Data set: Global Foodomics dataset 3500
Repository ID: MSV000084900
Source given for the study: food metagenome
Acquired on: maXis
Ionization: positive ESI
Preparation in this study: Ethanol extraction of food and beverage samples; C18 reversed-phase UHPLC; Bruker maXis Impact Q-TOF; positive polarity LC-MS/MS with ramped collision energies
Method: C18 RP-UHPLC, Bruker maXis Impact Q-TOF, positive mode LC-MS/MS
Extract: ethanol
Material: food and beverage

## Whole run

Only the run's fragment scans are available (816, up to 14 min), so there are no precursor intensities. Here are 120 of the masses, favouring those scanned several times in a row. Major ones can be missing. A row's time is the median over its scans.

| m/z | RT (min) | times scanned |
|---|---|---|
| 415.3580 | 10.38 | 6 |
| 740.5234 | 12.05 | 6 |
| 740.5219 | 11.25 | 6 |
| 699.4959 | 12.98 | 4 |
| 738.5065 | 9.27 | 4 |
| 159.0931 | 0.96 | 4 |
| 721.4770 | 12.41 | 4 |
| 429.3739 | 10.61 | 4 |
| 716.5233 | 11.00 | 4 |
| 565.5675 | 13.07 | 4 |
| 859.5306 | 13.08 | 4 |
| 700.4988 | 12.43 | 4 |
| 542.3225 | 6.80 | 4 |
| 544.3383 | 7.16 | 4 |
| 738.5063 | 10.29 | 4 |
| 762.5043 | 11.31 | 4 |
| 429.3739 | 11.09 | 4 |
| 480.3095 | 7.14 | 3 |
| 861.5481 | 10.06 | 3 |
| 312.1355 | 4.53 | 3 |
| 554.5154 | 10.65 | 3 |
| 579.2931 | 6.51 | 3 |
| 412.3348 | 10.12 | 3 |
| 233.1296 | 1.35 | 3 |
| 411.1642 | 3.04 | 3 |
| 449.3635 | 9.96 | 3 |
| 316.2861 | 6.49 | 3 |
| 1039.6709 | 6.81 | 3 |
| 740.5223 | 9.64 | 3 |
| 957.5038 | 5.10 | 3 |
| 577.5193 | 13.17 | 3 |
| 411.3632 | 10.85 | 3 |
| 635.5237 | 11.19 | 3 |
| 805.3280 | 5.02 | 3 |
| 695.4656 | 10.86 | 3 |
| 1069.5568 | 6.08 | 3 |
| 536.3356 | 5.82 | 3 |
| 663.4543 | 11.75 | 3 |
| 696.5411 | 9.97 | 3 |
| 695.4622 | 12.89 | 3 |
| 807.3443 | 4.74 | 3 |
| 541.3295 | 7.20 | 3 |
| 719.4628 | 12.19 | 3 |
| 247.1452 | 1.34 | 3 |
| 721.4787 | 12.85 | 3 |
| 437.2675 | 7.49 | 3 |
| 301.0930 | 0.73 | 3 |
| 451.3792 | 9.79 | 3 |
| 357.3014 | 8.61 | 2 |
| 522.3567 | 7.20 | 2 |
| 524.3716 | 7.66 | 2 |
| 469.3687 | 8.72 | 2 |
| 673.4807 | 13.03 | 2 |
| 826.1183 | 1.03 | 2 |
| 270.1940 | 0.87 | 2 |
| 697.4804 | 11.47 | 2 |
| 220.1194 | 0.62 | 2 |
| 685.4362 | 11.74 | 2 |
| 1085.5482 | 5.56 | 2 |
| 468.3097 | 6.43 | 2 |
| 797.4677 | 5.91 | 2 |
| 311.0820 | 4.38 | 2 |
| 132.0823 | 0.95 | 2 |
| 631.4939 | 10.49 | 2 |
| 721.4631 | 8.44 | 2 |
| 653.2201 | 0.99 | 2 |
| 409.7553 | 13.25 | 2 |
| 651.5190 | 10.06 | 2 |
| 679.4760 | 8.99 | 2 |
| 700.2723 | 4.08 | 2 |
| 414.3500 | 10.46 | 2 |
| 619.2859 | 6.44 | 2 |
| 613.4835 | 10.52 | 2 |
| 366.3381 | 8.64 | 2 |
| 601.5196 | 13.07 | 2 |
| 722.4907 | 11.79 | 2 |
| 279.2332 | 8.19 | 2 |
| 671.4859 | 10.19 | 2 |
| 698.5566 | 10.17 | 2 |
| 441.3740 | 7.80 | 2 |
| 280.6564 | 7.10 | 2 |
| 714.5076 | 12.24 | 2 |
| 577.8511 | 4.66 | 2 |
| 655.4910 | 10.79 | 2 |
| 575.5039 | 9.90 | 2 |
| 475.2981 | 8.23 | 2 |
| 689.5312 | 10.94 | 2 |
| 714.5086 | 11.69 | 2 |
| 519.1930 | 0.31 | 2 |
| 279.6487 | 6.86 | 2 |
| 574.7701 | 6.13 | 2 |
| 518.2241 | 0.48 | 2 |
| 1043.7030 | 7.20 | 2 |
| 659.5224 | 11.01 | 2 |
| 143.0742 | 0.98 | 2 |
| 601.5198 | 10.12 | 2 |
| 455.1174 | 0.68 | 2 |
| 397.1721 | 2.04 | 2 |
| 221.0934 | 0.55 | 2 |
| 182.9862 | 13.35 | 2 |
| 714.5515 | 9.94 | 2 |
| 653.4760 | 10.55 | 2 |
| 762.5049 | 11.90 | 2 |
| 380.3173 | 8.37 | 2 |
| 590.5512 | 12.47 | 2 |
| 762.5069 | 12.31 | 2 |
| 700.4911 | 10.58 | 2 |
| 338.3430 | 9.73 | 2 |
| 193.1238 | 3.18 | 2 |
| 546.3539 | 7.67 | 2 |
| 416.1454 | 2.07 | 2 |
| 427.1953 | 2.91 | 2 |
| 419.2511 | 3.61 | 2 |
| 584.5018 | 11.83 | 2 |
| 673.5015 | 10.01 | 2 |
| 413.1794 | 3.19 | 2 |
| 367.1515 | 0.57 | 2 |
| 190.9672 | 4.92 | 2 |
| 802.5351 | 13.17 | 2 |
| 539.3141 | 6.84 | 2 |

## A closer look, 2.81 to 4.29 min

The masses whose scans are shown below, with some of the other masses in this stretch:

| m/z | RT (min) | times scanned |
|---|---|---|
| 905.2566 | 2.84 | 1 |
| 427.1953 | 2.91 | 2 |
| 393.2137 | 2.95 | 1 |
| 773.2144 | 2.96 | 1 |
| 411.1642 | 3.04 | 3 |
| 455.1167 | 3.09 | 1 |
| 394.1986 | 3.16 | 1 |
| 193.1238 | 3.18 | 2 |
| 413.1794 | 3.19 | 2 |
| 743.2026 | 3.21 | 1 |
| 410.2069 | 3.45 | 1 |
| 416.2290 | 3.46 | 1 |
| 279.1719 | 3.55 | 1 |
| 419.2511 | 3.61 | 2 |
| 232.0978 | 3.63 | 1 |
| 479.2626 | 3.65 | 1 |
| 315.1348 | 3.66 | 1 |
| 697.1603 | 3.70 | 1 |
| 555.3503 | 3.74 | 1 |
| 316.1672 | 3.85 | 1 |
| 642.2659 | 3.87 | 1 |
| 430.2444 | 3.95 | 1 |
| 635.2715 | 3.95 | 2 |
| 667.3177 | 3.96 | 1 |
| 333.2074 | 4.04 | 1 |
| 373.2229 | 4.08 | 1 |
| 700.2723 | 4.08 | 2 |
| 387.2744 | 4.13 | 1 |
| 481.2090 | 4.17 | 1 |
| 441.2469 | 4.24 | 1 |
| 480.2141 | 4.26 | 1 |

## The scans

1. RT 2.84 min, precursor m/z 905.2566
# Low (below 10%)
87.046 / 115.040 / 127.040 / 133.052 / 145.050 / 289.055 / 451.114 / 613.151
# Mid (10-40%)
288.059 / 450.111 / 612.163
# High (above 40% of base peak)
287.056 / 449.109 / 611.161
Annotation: Ion C38H49O25+, likely [M+H]+ of C38H48O25; structure open. (p = 0.99).
Structure candidates for C38H48O25 [M+H]+, most likely first:
- O=c1c(OC2OC(CO)C(O)C(O)C2OC2OCC(O)(CO)C2O)c(-c2ccc(OC3OC(CO)C(O)C(O)C3O)cc2)oc2cc(OC3OC(CO)C(O)C(O)C3O)cc(O)c12 (in silico), p=0.17
- something else, p=0.83
Peak formulas, by exact mass:
- 449.109: C21H21O11+
- 287.056: C15H11O6+
- 133.052: C5H9O4+

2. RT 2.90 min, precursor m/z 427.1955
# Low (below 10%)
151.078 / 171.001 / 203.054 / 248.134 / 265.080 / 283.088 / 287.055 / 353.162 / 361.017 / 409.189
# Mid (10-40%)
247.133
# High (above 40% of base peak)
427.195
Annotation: Ion C19H32NaO9+, likely [M+Na]+ of C19H32O9; structure open. (p = 0.92).
Peak formulas, by exact mass:
- 427.195: C19H32NaO9+ (precursor)
- 409.189: C19H30NaO8+ (H2O lost)
- 247.133: C13H20NaO3+
- 203.054: C6H12NaO6+

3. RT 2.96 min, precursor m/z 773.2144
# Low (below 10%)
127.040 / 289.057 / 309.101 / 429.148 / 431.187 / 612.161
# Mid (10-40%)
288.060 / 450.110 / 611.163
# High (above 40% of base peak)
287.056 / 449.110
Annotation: Ion formula C33H41O21+; adduct and structure open. (p = 1.00). Class: Flavonoids.
Peak formulas, by exact mass:
- 611.163: C27H31O16+
- 449.110: C21H21O11+
- 431.187: C27H27O5+
- 309.101: C15H17O7+
- 287.056: C15H11O6+

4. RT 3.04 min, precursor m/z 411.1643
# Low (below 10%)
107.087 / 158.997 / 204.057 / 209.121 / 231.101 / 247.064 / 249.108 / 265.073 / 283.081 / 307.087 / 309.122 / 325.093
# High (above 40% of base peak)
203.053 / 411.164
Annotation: Ion formula C18H28NaO9+; adduct and structure open. A better scan would help confirm this.

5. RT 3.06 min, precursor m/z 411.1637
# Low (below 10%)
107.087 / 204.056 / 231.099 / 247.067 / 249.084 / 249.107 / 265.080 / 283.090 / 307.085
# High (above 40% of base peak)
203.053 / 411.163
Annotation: Ion C18H28NaO9+, likely [M+Na]+ of C18H28O9; structure open. (p = 0.97).
Structure candidates for C18H28O9 [M+Na]+, most likely first:
- beta-Glucopyranosyl-11-hydroxyjasmonic acid, CC(C=CCC1C(=O)CCC1CC(=O)O)OC1OC(CO)C(O)C(O)C1O, p=0.10
- CC=CC(CC1C(=O)CCC1CC(=O)O)OC1OC(CO)C(O)C(O)C1O, p=0.08
- something else, p=0.82
Peak formulas, by exact mass:
- 411.163: C18H28NaO9+ (precursor)
- 203.053: C6H12NaO6+
- 107.087: C8H11+

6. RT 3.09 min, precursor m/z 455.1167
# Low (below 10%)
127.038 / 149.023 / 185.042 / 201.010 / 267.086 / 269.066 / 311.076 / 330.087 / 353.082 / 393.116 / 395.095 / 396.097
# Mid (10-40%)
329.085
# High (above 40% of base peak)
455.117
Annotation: Ion formula C18H24NaO12+; adduct and structure open. A better scan would help confirm this.

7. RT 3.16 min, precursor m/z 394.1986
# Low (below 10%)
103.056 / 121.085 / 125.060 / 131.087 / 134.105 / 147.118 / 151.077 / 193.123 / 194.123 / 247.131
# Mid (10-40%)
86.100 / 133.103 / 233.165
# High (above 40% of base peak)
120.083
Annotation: Ion C19H28N3O6+, likely [M+H]+ of C19H27N3O6; structure open. (p = 0.93).
Structure candidates for C19H27N3O6 [M+H]+, most likely first:
- Leu-Phe-Asp, CC(C)CC(N)C(=O)NC(Cc1ccccc1)C(=O)NC(CC(=O)O)C(=O)O, p=0.18
- Ile-Phe-Asp, CCC(C)C(N)C(=O)NC(Cc1ccccc1)C(=O)NC(CC(=O)O)C(=O)O, p=0.05
- something else, p=0.77
Peak formulas, by exact mass:
- 247.131: C10H19N2O5+
- 193.123: C12H17O2+
- 133.103: C10H13+
- 120.083: C8H10N+

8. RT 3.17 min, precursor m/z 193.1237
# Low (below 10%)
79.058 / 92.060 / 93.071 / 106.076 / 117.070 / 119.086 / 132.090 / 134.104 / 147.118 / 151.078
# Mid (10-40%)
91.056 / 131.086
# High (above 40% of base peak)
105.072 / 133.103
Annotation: Ion formula C12H17O2+; adduct and structure open. (p = 1.00).
Structure candidates for C12H16O2 [M+H]+, most likely first:
- CC(=O)OC1CC2CC1C1CC=CC21, p=0.21
- C=C(C)C1C=CC2(C)OC(=O)CC2C1, p=0.06
- something else, p=0.73
Peak formulas, by exact mass:
- 151.078: C9H11O2+ (C3H6 lost)
- 147.118: C11H15+ (CH2O2 lost)
- 133.103: C10H13+ (C2H4O2 lost)
- 131.086: C10H11+ (C2H6O2 lost)
- 119.086: C9H11+ (C3H6O2 lost)
- 105.072: C8H9+ (C4H8O2 lost)

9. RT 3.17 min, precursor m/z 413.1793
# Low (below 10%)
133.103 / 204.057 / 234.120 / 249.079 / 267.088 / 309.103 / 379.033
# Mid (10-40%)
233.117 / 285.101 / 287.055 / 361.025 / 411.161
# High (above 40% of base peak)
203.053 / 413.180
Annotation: Ion C18H30NaO9+, likely [M+Na]+ of C18H30O9; structure open. (p = 0.71).
Peak formulas, by exact mass:
- 413.180: C18H30NaO9+ (precursor)
- 233.117: C12H18NaO3+
- 203.053: C6H12NaO6+
- 133.103: C10H13+

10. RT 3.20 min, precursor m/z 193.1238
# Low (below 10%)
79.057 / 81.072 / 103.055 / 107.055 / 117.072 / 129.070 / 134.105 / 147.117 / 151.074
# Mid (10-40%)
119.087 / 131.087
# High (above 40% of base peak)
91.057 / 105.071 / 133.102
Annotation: Ion formula C12H17O2+; adduct and structure open. (p = 1.00).
Structure candidates for C12H18O3 [M+H-H2O]+, most likely first:
- Jasmonic acid, CCC=CCC1C(=O)CCC1CC(=O)O, p=0.11
- C=C1C2CCC(C=O)(C1(C)C)C2(O)OC, p=0.04
- something else, p=0.85
Peak formulas, by exact mass:
- 147.117: C11H15+ (CH2O2 lost)
- 133.102: C10H13+ (C2H4O2 lost)
- 131.087: C10H11+ (C2H6O2 lost)
- 129.070: C10H9+
- 119.087: C9H11+ (C3H6O2 lost)
- 117.072: C9H9+ (C3H8O2 lost)
- 105.071: C8H9+ (C4H8O2 lost)
- 103.055: C8H7+ (C4H10O2 lost)

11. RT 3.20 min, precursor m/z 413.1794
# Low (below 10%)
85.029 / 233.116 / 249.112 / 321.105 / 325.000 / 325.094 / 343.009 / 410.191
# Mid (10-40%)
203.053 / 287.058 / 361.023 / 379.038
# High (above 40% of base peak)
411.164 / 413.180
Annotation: Ion formula C18H30NaO9+; adduct and structure open. A better scan would help confirm this.

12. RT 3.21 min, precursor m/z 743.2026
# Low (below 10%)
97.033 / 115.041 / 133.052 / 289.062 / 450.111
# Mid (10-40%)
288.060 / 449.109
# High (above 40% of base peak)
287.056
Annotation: Ion formula C32H39O20+; adduct and structure open. (p = 1.00).
Peak formulas, by exact mass:
- 449.109: C21H21O11+
- 287.056: C15H11O6+

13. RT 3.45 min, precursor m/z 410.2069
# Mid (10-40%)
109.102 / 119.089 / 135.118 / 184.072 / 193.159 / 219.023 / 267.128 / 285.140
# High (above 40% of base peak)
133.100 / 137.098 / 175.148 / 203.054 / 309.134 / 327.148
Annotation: Small ions: 137.098 C9H13O+, 135.118 C10H15+, 109.102 C8H13+.

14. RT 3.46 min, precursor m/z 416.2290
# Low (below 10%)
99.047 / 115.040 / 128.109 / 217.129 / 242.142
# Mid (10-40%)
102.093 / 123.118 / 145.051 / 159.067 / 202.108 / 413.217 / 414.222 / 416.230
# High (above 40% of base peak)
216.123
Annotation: Ion C20H34NO8+, likely [M+H]+ of C20H33NO8; structure open. A better scan would help confirm this. (p = 0.89).
Peak formulas, by exact mass:
- 416.230: C20H34NO8+ (precursor)
- 242.142: C12H20NO4+
- 216.123: C10H18NO4+
- 202.108: C9H16NO4+
- 159.067: C7H11O4+
- 145.051: C6H9O4+
- 123.118: C9H15+
- 115.040: C5H7O3+

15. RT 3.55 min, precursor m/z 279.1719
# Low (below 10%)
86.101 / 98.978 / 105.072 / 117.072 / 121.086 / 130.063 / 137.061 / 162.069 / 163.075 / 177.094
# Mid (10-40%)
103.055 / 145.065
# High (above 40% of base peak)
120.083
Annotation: Ion C15H23N2O3+, likely [M+H]+ of C15H22N2O3; structure open. (p = 0.97).
Structure candidates for C15H22N2O3 [M+H]+, most likely first:
- H-Phe-Leu-OH, CC(C)CC(NC(=O)C(N)Cc1ccccc1)C(=O)O, p=0.13
- H-Ile-Phe, CCC(C)C(N)C(=O)NC(Cc1ccccc1)C(=O)O, p=0.04
- Phenylalanylisoleucine, CCC(C)C(NC(=O)C(N)Cc1ccccc1)C(=O)O, p=0.04
- something else, p=0.79
Peak formulas, by exact mass:
- 145.065: C10H9O+
- 137.061: C8H9O2+
- 120.083: C8H10N+
- 103.055: C8H7+

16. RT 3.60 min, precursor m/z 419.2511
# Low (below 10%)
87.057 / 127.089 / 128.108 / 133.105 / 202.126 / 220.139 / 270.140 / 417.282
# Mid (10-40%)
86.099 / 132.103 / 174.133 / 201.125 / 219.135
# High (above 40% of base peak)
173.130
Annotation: Ion C18H35N4O7+, likely [M+H]+ of C18H34N4O7; structure open. (p = 0.97).
Structure candidates for C18H34N4O7 [M+H]+, most likely first:
- CC(C)CC(NC(=O)C(CO)NC(=O)C(CC(C)C)NC(=O)C(N)CO)C(=O)O (in silico), p=0.04
- CCC(C)C(NC(=O)C(N)CO)C(=O)NC(CO)C(=O)NC(CC(C)C)C(=O)O (in silico), p=0.03
- CCC(C)C(NC(=O)C(CO)NC(=O)C(NC(=O)C(N)CO)C(C)CC)C(=O)O (in silico), p=0.03
- something else, p=0.90
Peak formulas, by exact mass:
- 219.135: C9H19N2O4+
- 201.125: C9H17N2O3+
- 173.130: C8H17N2O2+
- 132.103: C6H14NO2+
- 128.108: C7H14NO+

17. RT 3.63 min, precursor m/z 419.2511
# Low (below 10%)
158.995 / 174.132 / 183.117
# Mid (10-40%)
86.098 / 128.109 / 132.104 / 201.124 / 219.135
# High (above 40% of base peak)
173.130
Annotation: Ion C18H35N4O7+, likely [M+H]+ of C18H34N4O7; structure open. (p = 0.97).
Structure candidates for C18H34N4O7 [M+H]+, most likely first:
- CC(C)CC(NC(=O)C(CO)NC(=O)C(CC(C)C)NC(=O)C(N)CO)C(=O)O (in silico), p=0.04
- CCC(C)C(NC(=O)C(N)CO)C(=O)NC(CO)C(=O)NC(CC(C)C)C(=O)O (in silico), p=0.03
- CCC(C)C(NC(=O)C(CO)NC(=O)C(NC(=O)C(N)CO)C(C)CC)C(=O)O (in silico), p=0.03
- something else, p=0.90
Peak formulas, by exact mass:
- 219.135: C9H19N2O4+
- 201.124: C9H17N2O3+
- 173.130: C8H17N2O2+
- 132.104: C6H14NO2+
- 128.109: C7H14NO+

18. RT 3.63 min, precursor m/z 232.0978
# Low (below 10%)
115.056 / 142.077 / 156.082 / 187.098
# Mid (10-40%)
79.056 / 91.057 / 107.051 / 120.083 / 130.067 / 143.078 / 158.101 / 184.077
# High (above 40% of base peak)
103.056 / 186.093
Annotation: Ion C13H14NO3+, likely [M+H]+ of C13H13NO3; structure open. (p = 0.91).
Structure candidates for C13H13NO3 [M+H]+, most likely first:
- 2-(furan-2-ylamino)-3-phenylpropanoic acid, O=C(O)C(Cc1ccccc1)Nc1ccco1, p=0.14
- O=C(O)C(Cc1ccccc1)N1CC=CC1=O (in silico), p=0.14
- 2-(but-3-ynoylamino)-3-phenylpropanoic acid, C#CCC(=O)NC(Cc1ccccc1)C(=O)O, p=0.03
- something else, p=0.69
Peak formulas, by exact mass:
- 186.093: C12H12NO+ (CH2O2 lost)
- 184.077: C12H10NO+ (CH4O2 lost)
- 156.082: C11H10N+ (C2H4O3 lost)
- 120.083: C8H10N+
- 115.056: C9H7+
- 107.051: C7H7O+

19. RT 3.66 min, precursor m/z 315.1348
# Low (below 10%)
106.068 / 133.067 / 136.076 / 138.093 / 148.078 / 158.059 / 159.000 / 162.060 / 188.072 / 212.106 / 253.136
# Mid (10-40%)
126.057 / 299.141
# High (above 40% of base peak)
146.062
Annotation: Ion C17H19N2O4+, likely [M+H]+ of C17H18N2O4; structure open. (p = 0.76).
Peak formulas, by exact mass:
- 253.136: C16H17N2O+ (CH2O3 lost)
- 188.072: C11H10NO2+
- 148.078: C9H10NO+
- 146.062: C9H8NO+
- 138.093: C8H12NO+
- 136.076: C8H10NO+
- 133.067: C9H9O+
- 126.057: C6H8NO2+

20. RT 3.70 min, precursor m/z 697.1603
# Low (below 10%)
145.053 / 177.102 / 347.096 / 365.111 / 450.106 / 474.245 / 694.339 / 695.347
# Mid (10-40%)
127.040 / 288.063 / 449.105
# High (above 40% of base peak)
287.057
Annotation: Ion C30H33O19+, likely [M+H]+ of C30H32O19; structure open. (p = 0.94).
Structure candidates for C30H32O19 [M+H]+, most likely first:
- O=C(O)CC(=O)OCC1OC(OCC2OC(Oc3c(-c4ccc(O)cc4)oc4cc(O)cc(O)c4c3=O)C(O)C(O)C2O)C(O)C(O)C1O (in silico), p=0.09
- O=C(O)CC(=O)OCC1OC(Oc2c(-c3ccc(OC4OC(CO)C(O)C(O)C4O)cc3)oc3cc(O)cc(O)c3c2=O)C(O)C(O)C1O (in silico), p=0.04
- Kaempferol 3-(6''-malonylglucoside)-7-glucoside, O=C(O)CC(=O)OCC1OC(Oc2c(-c3ccc(O)cc3)oc3cc(OC4OC(CO)C(O)C(O)C4O)cc(O)c3c2=O)C(O)C(O)C1O, p=0.04
- something else, p=0.83
Peak formulas, by exact mass:
- 365.111: C14H21O11+
- 287.057: C15H11O6+
- 127.040: C6H7O3+

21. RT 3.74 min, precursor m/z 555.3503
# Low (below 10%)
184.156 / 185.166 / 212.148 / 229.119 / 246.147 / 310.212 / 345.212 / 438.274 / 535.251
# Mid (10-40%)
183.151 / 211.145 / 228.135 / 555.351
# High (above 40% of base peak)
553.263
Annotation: Tentative composition C26H47N6O7+. A better scan would help confirm this.

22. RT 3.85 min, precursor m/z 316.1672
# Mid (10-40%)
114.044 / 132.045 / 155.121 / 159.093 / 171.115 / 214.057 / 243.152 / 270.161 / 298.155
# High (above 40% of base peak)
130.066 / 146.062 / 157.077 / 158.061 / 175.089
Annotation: [M+H]+ of C17H21N3O3; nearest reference CC(C)CC1NC(=O)C2CC3(O)c4ccccc4NC3N2C1=O, or a close isomer.
Peak formulas, by exact mass:
- 270.161: C16H20N3O+ (CH2O2 lost)
- 243.152: C15H19N2O+ (C2H3NO2 lost)
- 175.089: C10H11N2O+
- 171.115: C8H15N2O2+
- 159.093: C10H11N2+
- 158.061: C10H8NO+
- 157.077: C10H9N2+
- 146.062: C9H8NO+
- 132.045: C8H6NO+
- 130.066: C9H8N+

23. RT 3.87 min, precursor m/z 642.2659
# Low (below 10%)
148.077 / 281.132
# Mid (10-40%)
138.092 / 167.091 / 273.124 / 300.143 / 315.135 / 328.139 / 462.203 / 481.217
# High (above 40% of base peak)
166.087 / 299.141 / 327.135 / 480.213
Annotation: Neutral losses: C6H10O5 to 480.213, C6H12O6 to 462.203.

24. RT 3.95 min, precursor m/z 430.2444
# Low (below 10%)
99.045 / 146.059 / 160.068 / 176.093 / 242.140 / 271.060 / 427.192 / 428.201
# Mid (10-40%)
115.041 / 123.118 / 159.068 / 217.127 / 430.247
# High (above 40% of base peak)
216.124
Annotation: [M+H]+ of C21H35NO8, probably COC(=O)CCC(=O)OCCN1C(C)(C)CC(OC(=O)CCC(=O)OC)CC1(C)C. (p = 0.78).
Structure candidates for C21H35NO8 [M+H]+, most likely first:
- COC(=O)CCC(=O)OCCN1C(C)(C)CC(OC(=O)CCC(=O)OC)CC1(C)C, p=0.78
- something else, p=0.22
Peak formulas, by exact mass:
- 430.247: C21H36NO8+ (precursor)
- 242.140: C12H20NO4+
- 216.124: C10H18NO4+
- 176.093: C7H14NO4+
- 123.118: C9H15+
- 115.041: C5H7O3+

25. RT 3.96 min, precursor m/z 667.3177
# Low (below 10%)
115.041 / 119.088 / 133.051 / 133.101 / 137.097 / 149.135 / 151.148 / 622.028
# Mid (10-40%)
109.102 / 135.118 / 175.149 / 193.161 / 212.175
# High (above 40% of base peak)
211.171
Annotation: Ion C30H51O16+, likely [M+H]+ of C30H50O16; structure open. (p = 0.91).
Peak formulas, by exact mass:
- 211.171: C13H23O2+
- 193.161: C13H21O+
- 175.149: C13H19+
- 137.097: C9H13O+
- 135.118: C10H15+
- 133.101: C10H13+
- 133.051: C5H9O4+
- 115.041: C5H7O3+
- 109.102: C8H13+

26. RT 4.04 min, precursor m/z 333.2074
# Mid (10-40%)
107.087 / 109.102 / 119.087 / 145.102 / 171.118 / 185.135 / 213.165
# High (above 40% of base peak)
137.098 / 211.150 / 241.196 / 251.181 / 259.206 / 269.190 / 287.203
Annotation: Ion formula C20H29O4+; adduct and structure open. (p = 1.00).
Peak formulas, by exact mass:
- 287.203: C19H27O2+ (CH2O2 lost)
- 251.181: C19H23+
- 241.196: C18H25+ (C2H4O4 lost)
- 213.165: C16H21+
- 211.150: C16H19+
- 185.135: C14H17+
- 171.118: C13H15+
- 145.102: C11H13+
- 137.098: C9H13O+
- 119.087: C9H11+
- 109.102: C8H13+
- 107.087: C8H11+

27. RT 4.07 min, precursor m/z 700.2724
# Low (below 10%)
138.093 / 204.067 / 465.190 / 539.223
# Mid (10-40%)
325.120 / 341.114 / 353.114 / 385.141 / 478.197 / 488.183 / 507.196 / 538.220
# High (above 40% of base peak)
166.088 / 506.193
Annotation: Tentative composition C34H42N3O13+. (p = 0.73).
Peak formulas, by exact mass:
- 478.197: C20H32NO12+
- 465.190: C22H29N2O9+
- 385.141: C20H21N2O6+
- 353.114: C19H17N2O5+
- 325.120: C18H17N2O4+
- 204.067: C11H10NO3+
- 166.088: C9H12NO2+
- 138.093: C8H12NO+

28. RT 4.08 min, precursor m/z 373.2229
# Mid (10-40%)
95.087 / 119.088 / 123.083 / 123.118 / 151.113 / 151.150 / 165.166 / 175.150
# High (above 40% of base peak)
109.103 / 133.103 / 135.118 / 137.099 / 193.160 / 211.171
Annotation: Ion C19H33O7+, likely [M+H]+ of C19H32O7; structure open. (p = 0.97).
Structure candidates for C19H32O7 [M+H]+, most likely first:
- CC1=CC(=O)CC(C)(C)C1CCC(C)OC1OC(CO)C(O)C(O)C1O, p=0.12
- something else, p=0.88
Peak formulas, by exact mass:
- 211.171: C13H23O2+
- 193.160: C13H21O+
- 175.150: C13H19+
- 165.166: C12H21+
- 151.150: C11H19+
- 151.113: C10H15O+
- 135.118: C10H15+
- 123.118: C9H15+
- 95.087: C7H11+

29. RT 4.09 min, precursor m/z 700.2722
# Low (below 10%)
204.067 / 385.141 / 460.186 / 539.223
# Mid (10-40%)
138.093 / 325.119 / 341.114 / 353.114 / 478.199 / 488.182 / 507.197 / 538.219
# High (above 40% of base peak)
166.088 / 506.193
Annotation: Tentative composition C34H42N3O13+. (p = 0.73).
Peak formulas, by exact mass:
- 538.219: C25H34N2O11+•
- 506.193: C21H32NO13+
- 488.182: C21H30NO12+
- 460.186: C20H30NO11+
- 385.141: C20H21N2O6+
- 353.114: C19H17N2O5+
- 325.119: C18H17N2O4+
- 204.067: C11H10NO3+
- 166.088: C9H12NO2+
- 138.093: C8H12NO+

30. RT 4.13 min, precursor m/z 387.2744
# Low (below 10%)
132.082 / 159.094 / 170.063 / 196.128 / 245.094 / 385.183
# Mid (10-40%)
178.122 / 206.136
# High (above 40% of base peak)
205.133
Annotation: Ion formula C20H36N4NaO2+; adduct and structure open. (p = 0.98).
Peak formulas, by exact mass:
- 205.133: C10H18N2NaO+
- 178.122: C9H17NNaO+

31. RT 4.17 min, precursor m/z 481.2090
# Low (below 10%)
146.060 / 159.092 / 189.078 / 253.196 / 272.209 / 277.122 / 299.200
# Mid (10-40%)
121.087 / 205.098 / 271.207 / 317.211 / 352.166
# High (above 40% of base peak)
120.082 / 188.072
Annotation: Ion C25H29N4O6+, likely [M+H]+ of C25H28N4O6; structure open. (p = 0.91). Class: Carboxylic acids and derivatives.
Structure candidates for C25H28N4O6 [M+H]+, most likely first:
- NC(CCC(=O)NC(Cc1ccccc1)C(=O)NC(Cc1c[nH]c2ccccc12)C(=O)O)C(=O)O (in silico), p=0.15
- NC(Cc1ccccc1)C(=O)NC(CCC(=O)O)C(=O)NC(Cc1c[nH]c2ccccc12)C(=O)O, p=0.04
- something else, p=0.81
Peak formulas, by exact mass:
- 352.166: C17H24N2O6+•
- 277.122: C14H17N2O4+
- 253.196: C19H25+
- 205.098: C11H13N2O2+
- 188.072: C11H10NO2+
- 159.092: C10H11N2+
- 120.082: C8H10N+

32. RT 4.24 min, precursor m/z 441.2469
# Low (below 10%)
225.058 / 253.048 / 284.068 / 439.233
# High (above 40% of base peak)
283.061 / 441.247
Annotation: Ion formula C21H38NaO8+; adduct and structure open. A better scan would help confirm this.

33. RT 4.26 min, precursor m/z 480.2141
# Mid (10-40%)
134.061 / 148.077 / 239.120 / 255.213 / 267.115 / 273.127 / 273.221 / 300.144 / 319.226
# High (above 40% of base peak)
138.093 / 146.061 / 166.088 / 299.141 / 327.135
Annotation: Tentative composition C26H30N3O6+. (p = 0.52).
Peak formulas, by exact mass:
- 327.135: C18H19N2O4+
- 299.141: C17H19N2O3+
- 273.127: C18H15N3+•
- 267.115: C16H15N2O2+
- 239.120: C15H15N2O+
- 166.088: C9H12NO2+
- 148.077: C9H10NO+
- 146.061: C9H8NO+
- 138.093: C8H12NO+
- 134.061: C8H8NO+

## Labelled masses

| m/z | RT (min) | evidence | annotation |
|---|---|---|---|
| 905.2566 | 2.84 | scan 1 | probably C38H48O25 [M+H]+ |
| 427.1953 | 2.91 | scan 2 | probably C19H32O9 [M+Na]+ |
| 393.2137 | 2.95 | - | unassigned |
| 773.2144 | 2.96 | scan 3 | C33H41O21+ |
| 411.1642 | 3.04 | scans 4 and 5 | probably C18H28O9 [M+Na]+ |
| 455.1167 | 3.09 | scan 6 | probably C18H24NaO12+ |
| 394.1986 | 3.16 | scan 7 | probably C19H27N3O6 [M+H]+ |
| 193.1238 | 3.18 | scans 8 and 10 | C12H17O2+ |
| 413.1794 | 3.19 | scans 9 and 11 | probably C18H30O9 [M+Na]+ |
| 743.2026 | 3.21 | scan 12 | C32H39O20+ |
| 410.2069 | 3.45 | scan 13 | unassigned |
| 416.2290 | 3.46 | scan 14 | probably C20H33NO8 [M+H]+ |
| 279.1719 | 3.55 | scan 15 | probably C15H22N2O3 [M+H]+ |
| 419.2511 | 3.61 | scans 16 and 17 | probably C18H34N4O7 [M+H]+ |
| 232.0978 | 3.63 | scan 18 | probably C13H13NO3 [M+H]+ |
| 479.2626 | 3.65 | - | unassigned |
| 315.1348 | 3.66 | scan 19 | probably C17H18N2O4 [M+H]+ |
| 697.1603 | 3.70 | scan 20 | probably C30H32O19 [M+H]+ |
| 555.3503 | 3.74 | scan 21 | tentatively C26H47N6O7+ |
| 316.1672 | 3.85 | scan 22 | tentatively CC(C)CC1NC(=O)C2CC3(O)c4ccccc4NC3N2C1=O or an isomer, C17H21N3O3 [M+H]+ |
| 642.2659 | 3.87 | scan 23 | unassigned |
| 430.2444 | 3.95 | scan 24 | likely COC(=O)CCC(=O)OCCN1C(C)(C)CC(OC(=O)CCC(=O)OC)CC1(C)C, C21H35NO8 [M+H]+, usually a lab contaminant |
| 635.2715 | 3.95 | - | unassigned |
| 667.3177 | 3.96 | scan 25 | probably C30H50O16 [M+H]+ |
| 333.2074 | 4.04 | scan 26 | C20H29O4+ |
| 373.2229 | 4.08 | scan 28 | probably C19H32O7 [M+H]+ |
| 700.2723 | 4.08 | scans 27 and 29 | tentatively C34H42N3O13+ |
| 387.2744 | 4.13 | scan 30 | C20H36N4NaO2+ |
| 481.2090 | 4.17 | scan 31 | probably C25H28N4O6 [M+H]+ |
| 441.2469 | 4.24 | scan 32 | probably C21H38NaO8+ |
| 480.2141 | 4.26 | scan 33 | tentatively C26H30N3O6+ |